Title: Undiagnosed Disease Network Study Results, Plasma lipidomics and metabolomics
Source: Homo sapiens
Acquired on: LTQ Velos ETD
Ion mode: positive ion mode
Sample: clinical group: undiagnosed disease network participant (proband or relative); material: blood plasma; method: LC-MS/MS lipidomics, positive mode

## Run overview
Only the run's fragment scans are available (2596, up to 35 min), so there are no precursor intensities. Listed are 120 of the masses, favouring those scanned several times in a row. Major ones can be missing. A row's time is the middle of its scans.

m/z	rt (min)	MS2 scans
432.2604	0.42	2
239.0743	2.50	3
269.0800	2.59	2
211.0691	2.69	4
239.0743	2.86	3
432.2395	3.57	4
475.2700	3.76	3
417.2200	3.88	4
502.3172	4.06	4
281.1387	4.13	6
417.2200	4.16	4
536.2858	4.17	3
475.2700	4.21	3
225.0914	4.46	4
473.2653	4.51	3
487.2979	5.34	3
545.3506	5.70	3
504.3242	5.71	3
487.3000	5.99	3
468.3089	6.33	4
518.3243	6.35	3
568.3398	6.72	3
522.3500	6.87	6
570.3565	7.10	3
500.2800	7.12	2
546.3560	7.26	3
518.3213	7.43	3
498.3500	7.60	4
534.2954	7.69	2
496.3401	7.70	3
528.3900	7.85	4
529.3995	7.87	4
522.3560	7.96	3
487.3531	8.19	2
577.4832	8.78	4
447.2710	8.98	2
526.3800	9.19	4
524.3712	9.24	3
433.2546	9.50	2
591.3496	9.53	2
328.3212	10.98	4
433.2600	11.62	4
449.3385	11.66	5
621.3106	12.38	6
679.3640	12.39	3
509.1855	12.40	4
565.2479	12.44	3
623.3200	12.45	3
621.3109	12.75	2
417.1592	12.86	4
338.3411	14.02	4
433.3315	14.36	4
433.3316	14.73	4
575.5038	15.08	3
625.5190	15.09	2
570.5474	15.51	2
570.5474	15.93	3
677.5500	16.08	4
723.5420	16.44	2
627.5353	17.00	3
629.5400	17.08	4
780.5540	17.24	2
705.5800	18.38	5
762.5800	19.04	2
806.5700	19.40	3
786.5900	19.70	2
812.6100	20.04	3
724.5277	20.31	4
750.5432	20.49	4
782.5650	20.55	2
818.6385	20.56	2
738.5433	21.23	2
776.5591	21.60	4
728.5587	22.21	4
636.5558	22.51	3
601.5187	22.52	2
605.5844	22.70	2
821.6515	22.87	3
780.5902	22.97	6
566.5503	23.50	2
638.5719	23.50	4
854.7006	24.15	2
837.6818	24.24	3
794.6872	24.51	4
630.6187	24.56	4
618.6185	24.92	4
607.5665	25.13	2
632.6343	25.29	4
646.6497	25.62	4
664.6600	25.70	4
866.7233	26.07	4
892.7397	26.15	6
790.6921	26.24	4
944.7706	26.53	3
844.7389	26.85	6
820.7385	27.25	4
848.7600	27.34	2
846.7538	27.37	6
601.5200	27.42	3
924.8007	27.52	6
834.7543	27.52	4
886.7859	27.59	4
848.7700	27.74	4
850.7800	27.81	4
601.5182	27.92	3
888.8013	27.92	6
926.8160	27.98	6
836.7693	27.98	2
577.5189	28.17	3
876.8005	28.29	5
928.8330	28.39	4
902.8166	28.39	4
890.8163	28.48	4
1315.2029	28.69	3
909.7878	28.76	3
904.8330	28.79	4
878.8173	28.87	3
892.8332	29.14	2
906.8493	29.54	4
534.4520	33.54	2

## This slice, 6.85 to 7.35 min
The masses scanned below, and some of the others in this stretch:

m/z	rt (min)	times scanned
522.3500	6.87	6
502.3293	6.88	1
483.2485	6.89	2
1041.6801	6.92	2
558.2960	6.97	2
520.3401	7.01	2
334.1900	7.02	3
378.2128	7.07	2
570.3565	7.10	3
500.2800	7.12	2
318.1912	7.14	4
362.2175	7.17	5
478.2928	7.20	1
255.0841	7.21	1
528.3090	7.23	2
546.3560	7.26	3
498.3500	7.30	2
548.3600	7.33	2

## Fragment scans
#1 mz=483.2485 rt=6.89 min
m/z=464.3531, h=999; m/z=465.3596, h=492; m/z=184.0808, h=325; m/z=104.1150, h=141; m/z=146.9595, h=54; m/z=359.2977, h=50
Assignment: Ion formula probably C23H41NaO7P+. This ion alone may not settle the call.

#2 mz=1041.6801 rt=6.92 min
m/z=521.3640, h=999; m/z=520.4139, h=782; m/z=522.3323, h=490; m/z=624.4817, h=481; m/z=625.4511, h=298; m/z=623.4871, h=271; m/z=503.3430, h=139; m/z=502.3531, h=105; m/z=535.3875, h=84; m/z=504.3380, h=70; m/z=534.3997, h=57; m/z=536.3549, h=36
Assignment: Ion formula probably C52H101N2O14P2+. The selected precursor is its M+2 isotope peak.

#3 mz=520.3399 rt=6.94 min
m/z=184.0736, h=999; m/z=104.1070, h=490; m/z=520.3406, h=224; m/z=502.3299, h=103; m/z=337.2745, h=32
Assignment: Fragments are those of a lysophosphatidylcholine. Mass fits LPC 18:2, C26H50NO7P, as [M+H]+. The chain is known only by its carbons and double bonds.
Peak assignments: m/z 520.3406 C26H51NO7P+ (precursor); m/z 502.3299 C26H49NO6P+ loss of H2O; m/z 184.0736 C5H15NO4P+; m/z 104.1070 C5H14NO+

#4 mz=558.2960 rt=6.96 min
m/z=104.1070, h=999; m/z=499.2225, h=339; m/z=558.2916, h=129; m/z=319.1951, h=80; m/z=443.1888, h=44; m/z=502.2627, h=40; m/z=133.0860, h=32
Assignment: Comes out with scan 3, and together they fit one molecule, C26H50NO7P, as [M+H]+ there and [M+K]+ here. Tentatively the lipid LPC 18:2 (C26H50NO7P, [M+K]+). This ion alone may not settle the call.
Peak assignments: m/z 558.2916 C26H50KNO7P+ (precursor); m/z 499.2225 C23H41KO7P+ loss of C3H9N; m/z 104.1070 C5H14NO+

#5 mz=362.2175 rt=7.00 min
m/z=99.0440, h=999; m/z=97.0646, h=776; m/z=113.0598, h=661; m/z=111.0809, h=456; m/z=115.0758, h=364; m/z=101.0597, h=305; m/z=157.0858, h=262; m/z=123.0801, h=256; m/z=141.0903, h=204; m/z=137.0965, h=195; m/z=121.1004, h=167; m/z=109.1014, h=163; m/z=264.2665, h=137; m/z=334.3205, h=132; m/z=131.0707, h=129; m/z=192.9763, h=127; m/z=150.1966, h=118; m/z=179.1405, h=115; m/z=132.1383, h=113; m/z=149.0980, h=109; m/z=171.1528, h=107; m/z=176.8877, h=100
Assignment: Likely formula C17H28O7 ([M+NH4]+, ion C17H32NO7+).
Peak assignments: m/z 157.0858 C8H13O3+; m/z 141.0903 C8H13O2+; m/z 137.0965 C9H13O+; m/z 131.0707 C6H11O3+; m/z 123.0801 C8H11O+; m/z 121.1004 C9H13+; m/z 115.0758 C6H11O2+; m/z 113.0598 C6H9O2+; m/z 111.0809 C7H11O+; m/z 109.1014 C8H13+; m/z 101.0597 C5H9O2+; m/z 99.0440 C5H7O2+; m/z 97.0646 C6H9O+

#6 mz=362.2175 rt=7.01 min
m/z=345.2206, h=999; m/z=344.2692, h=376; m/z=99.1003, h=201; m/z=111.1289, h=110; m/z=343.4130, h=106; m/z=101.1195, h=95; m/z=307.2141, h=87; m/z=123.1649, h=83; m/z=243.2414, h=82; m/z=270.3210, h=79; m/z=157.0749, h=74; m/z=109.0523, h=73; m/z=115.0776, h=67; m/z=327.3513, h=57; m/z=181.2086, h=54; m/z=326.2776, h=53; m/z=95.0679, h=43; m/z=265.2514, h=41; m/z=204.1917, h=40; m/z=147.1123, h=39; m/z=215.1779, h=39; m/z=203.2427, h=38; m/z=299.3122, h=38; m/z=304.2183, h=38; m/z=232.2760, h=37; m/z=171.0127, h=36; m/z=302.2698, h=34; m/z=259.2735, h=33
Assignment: Composition C17H32NO7+; not identified further. A better scan would help confirm this.

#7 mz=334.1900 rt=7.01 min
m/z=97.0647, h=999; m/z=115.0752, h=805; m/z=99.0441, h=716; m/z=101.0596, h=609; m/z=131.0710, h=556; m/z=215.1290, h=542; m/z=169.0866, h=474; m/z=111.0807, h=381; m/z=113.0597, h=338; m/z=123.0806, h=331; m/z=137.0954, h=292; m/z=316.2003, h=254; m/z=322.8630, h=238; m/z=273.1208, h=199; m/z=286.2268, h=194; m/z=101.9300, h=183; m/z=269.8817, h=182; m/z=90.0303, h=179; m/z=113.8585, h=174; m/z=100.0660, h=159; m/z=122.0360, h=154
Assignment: Low-mass fragments fit 169.0866 C9H13O3+, 131.0710 C6H11O3+, 123.0806 C8H11O+, 113.0597 C6H9O2+, 111.0807 C7H11O+, 99.0441 C5H7O2+. No formula scored well. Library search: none.

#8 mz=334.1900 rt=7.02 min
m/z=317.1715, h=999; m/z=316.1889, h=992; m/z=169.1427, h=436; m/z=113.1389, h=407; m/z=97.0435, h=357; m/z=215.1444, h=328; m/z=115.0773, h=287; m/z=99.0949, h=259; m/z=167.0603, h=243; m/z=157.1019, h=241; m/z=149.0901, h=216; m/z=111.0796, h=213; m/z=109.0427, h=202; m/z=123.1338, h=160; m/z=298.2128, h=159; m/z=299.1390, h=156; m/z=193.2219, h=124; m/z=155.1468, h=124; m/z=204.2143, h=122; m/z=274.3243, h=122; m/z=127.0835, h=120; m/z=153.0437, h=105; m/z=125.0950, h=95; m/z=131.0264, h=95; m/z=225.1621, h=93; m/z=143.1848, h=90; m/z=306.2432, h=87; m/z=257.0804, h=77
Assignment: Mass differences fit HCl to 298.2128. Low-mass fragments fit 157.1019 C12H13+. No formula scored well. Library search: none.

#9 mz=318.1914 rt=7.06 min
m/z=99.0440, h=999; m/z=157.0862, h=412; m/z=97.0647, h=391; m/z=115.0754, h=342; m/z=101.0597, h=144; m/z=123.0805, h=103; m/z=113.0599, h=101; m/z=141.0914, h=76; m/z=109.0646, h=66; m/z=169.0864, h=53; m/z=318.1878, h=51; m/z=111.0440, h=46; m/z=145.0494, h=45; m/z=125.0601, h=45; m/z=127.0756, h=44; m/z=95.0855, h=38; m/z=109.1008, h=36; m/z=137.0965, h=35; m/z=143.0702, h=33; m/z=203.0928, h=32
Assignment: Likely formula C15H24O6 ([M+NH4]+, ion C15H28NO6+).
Peak assignments: m/z 318.1878 C15H28NO6+ (precursor); m/z 169.0864 C9H13O3+; m/z 157.0862 C8H13O3+; m/z 145.0494 C6H9O4+; m/z 141.0914 C8H13O2+; m/z 127.0756 C7H11O2+; m/z 125.0601 C7H9O2+; m/z 123.0805 C8H11O+; m/z 115.0754 C6H11O2+; m/z 113.0599 C6H9O2+; m/z 111.0440 C6H7O2+; m/z 109.0646 C7H9O+; m/z 101.0597 C5H9O2+; m/z 99.0440 C5H7O2+; m/z 97.0647 C6H9O+
Candidates for C15H24O6 [M+NH4]+, with the chance of each: CC=COC1C(C2COC(C)(C)O2)OC2OC(C)(C)OC21, p=0.11; other, p=0.89

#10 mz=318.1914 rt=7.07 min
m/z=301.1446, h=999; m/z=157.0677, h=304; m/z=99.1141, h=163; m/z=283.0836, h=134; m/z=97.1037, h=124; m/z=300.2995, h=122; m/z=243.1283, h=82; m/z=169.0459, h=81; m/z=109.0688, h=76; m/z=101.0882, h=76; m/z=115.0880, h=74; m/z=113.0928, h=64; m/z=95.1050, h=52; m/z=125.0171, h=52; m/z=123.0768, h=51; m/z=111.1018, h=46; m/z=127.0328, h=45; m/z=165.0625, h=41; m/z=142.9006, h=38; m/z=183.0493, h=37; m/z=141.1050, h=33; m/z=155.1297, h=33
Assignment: Composition C15H28NO6+; not identified further. A better scan would help confirm this. Some main peaks are unassigned, so the spectrum may be mixed.

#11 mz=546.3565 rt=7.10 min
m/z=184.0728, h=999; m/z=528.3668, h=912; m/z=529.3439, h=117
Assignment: Ion formula probably C28H53NO7P+. Some main peaks are unassigned, so the spectrum may be mixed.

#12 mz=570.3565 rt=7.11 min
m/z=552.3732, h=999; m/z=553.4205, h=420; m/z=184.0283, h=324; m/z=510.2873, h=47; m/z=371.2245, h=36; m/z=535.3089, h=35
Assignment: Composition C30H53NO7P+; not identified further. A better scan would help confirm this. Some main peaks are unassigned, so the spectrum may be mixed.

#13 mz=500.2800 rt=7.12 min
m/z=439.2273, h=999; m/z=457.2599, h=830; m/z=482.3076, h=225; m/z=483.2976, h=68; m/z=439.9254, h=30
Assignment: Ranked ion formulas (unconfirmed): C32H38NO4+, score 0.57. Top candidate: [M+H]+ of C32H37NO4. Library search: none.

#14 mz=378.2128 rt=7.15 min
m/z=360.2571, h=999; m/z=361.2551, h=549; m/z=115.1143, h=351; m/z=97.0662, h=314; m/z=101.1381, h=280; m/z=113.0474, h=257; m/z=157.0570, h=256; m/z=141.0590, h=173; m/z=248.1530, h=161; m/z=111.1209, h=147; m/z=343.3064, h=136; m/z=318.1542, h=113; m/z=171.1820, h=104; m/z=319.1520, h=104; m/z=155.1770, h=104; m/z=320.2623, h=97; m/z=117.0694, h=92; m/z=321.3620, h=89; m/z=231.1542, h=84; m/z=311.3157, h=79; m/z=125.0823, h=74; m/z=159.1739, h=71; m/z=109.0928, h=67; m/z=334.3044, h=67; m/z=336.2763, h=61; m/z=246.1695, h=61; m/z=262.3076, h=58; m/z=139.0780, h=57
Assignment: Low-mass fragments fit 159.1739 C10H23O+, 125.0823 C5H9N4+, 117.0694 C9H9+. No formula scored well. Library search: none.

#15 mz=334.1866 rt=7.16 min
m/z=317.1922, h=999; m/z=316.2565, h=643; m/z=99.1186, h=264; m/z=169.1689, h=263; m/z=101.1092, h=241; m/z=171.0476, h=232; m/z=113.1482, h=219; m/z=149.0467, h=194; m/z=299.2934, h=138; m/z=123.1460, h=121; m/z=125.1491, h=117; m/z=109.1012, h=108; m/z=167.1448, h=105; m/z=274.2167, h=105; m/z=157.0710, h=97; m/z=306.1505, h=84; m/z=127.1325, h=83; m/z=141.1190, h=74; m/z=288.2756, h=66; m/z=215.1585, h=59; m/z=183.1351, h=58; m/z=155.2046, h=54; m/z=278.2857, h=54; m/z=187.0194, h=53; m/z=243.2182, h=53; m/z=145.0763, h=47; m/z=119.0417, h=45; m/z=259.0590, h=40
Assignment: Ion formula probably C15H28NO7+. A better scan would help confirm this.

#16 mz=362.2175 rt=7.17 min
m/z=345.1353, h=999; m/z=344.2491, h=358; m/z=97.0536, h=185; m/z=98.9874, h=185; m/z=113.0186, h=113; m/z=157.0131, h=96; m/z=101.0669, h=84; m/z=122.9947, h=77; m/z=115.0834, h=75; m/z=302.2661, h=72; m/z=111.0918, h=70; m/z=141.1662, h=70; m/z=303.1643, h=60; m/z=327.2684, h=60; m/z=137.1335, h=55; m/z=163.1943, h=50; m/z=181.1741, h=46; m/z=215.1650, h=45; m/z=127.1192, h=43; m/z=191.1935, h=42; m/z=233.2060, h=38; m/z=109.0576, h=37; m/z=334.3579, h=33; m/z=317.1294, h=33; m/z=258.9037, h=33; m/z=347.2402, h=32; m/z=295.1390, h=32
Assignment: Composition C17H32NO7+; not identified further. A better scan would help confirm this.

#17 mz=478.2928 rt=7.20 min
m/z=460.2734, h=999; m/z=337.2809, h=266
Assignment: Ion formula probably C23H45NO7P+. Some main peaks are unassigned, so the spectrum may be mixed.

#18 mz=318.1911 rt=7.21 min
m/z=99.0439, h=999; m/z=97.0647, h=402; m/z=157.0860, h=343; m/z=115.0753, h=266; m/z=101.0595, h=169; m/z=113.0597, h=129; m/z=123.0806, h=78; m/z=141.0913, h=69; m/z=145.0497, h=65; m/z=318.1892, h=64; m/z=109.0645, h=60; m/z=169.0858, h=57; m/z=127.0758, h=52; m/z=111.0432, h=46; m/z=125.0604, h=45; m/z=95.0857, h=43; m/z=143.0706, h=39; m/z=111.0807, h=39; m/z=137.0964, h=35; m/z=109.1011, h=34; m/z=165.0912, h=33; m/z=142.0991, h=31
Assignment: Likely formula C15H24O6 ([M+NH4]+, ion C15H28NO6+).
Peak assignments: m/z 318.1892 C15H28NO6+ (precursor); m/z 169.0858 C9H13O3+; m/z 157.0860 C8H13O3+; m/z 145.0497 C6H9O4+; m/z 141.0913 C8H13O2+; m/z 127.0758 C7H11O2+; m/z 125.0604 C7H9O2+; m/z 123.0806 C8H11O+; m/z 115.0753 C6H11O2+; m/z 113.0597 C6H9O2+; m/z 111.0432 C6H7O2+; m/z 109.0645 C7H9O+; m/z 101.0595 C5H9O2+; m/z 99.0439 C5H7O2+; m/z 97.0647 C6H9O+; m/z 95.0857 C7H11+
Candidates for C15H24O6 [M+NH4]+, with the chance of each: CC=COC1C(C2COC(C)(C)O2)OC2OC(C)(C)OC21, p=0.11; other, p=0.89

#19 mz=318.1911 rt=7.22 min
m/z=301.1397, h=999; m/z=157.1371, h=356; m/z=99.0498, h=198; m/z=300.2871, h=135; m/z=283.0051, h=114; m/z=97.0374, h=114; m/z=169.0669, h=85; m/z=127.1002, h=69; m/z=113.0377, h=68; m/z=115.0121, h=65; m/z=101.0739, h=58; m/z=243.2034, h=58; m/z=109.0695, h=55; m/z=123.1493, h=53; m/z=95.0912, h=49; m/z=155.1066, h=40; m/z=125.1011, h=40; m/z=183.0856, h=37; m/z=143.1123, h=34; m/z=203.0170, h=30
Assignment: Composition C15H28NO6+; not identified further. A better scan would help confirm this. Some main peaks are unassigned, so the spectrum may be mixed.

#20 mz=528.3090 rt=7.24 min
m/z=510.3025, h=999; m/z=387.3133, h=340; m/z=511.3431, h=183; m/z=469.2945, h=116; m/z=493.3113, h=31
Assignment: Composition C27H47NO7P+; not identified further. A better scan would help confirm this.

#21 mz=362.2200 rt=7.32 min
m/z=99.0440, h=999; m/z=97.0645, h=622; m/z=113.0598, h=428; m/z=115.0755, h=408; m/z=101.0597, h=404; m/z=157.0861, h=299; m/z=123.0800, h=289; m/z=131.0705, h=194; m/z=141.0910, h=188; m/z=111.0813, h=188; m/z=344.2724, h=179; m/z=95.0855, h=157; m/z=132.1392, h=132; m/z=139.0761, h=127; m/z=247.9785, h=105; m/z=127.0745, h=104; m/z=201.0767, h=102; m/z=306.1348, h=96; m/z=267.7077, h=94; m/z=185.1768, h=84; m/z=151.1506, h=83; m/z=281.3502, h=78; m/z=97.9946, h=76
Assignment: Low-mass fragments fit 157.0861 C8H13O3+, 141.0910 C8H13O2+, 139.0761 C8H11O2+, 131.0705 C6H11O3+, 115.0755 C6H11O2+, 113.0598 C6H9O2+, 111.0813 C7H11O+, 101.0597 C5H9O2+, 95.0855 C7H11+. No formula scored well. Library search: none.

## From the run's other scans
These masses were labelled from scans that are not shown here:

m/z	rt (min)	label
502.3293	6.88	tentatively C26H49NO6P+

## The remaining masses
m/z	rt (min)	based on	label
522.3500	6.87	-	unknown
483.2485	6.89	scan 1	tentatively C23H41NaO7P+
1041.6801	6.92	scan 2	perhaps an isotope peak of C52H101N2O14P2+
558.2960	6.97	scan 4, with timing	probably [M+K]+ of the molecule that gives 520.3401 (LPC 18:2)
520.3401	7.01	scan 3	LPC 18:2, C26H50NO7P [M+H]+
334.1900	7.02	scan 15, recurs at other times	tentatively C15H28NO7+ (perhaps background, or a peak's tail)
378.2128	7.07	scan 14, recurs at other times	unknown (perhaps background, or a peak's tail)
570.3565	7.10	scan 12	probably C30H53NO7P+ (the spectrum may be mixed)
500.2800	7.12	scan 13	unknown
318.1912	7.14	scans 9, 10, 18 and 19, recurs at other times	probably C15H24O6 [M+NH4]+ (perhaps background, or a peak's tail)
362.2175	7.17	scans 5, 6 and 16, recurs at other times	probably C17H28O7 [M+NH4]+ (perhaps background, or a peak's tail)
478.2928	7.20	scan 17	tentatively C23H45NO7P+ (the spectrum may be mixed)
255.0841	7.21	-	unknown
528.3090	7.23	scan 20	probably C27H47NO7P+
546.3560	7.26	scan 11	tentatively C28H53NO7P+ (the spectrum may be mixed)
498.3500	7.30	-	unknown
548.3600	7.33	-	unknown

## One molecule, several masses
- At 7.01 min, 2 masses probably come from one molecule, LPC 18:2 (C26H50NO7P): 520.3401 [M+H]+ and 558.2960 [M+K]+.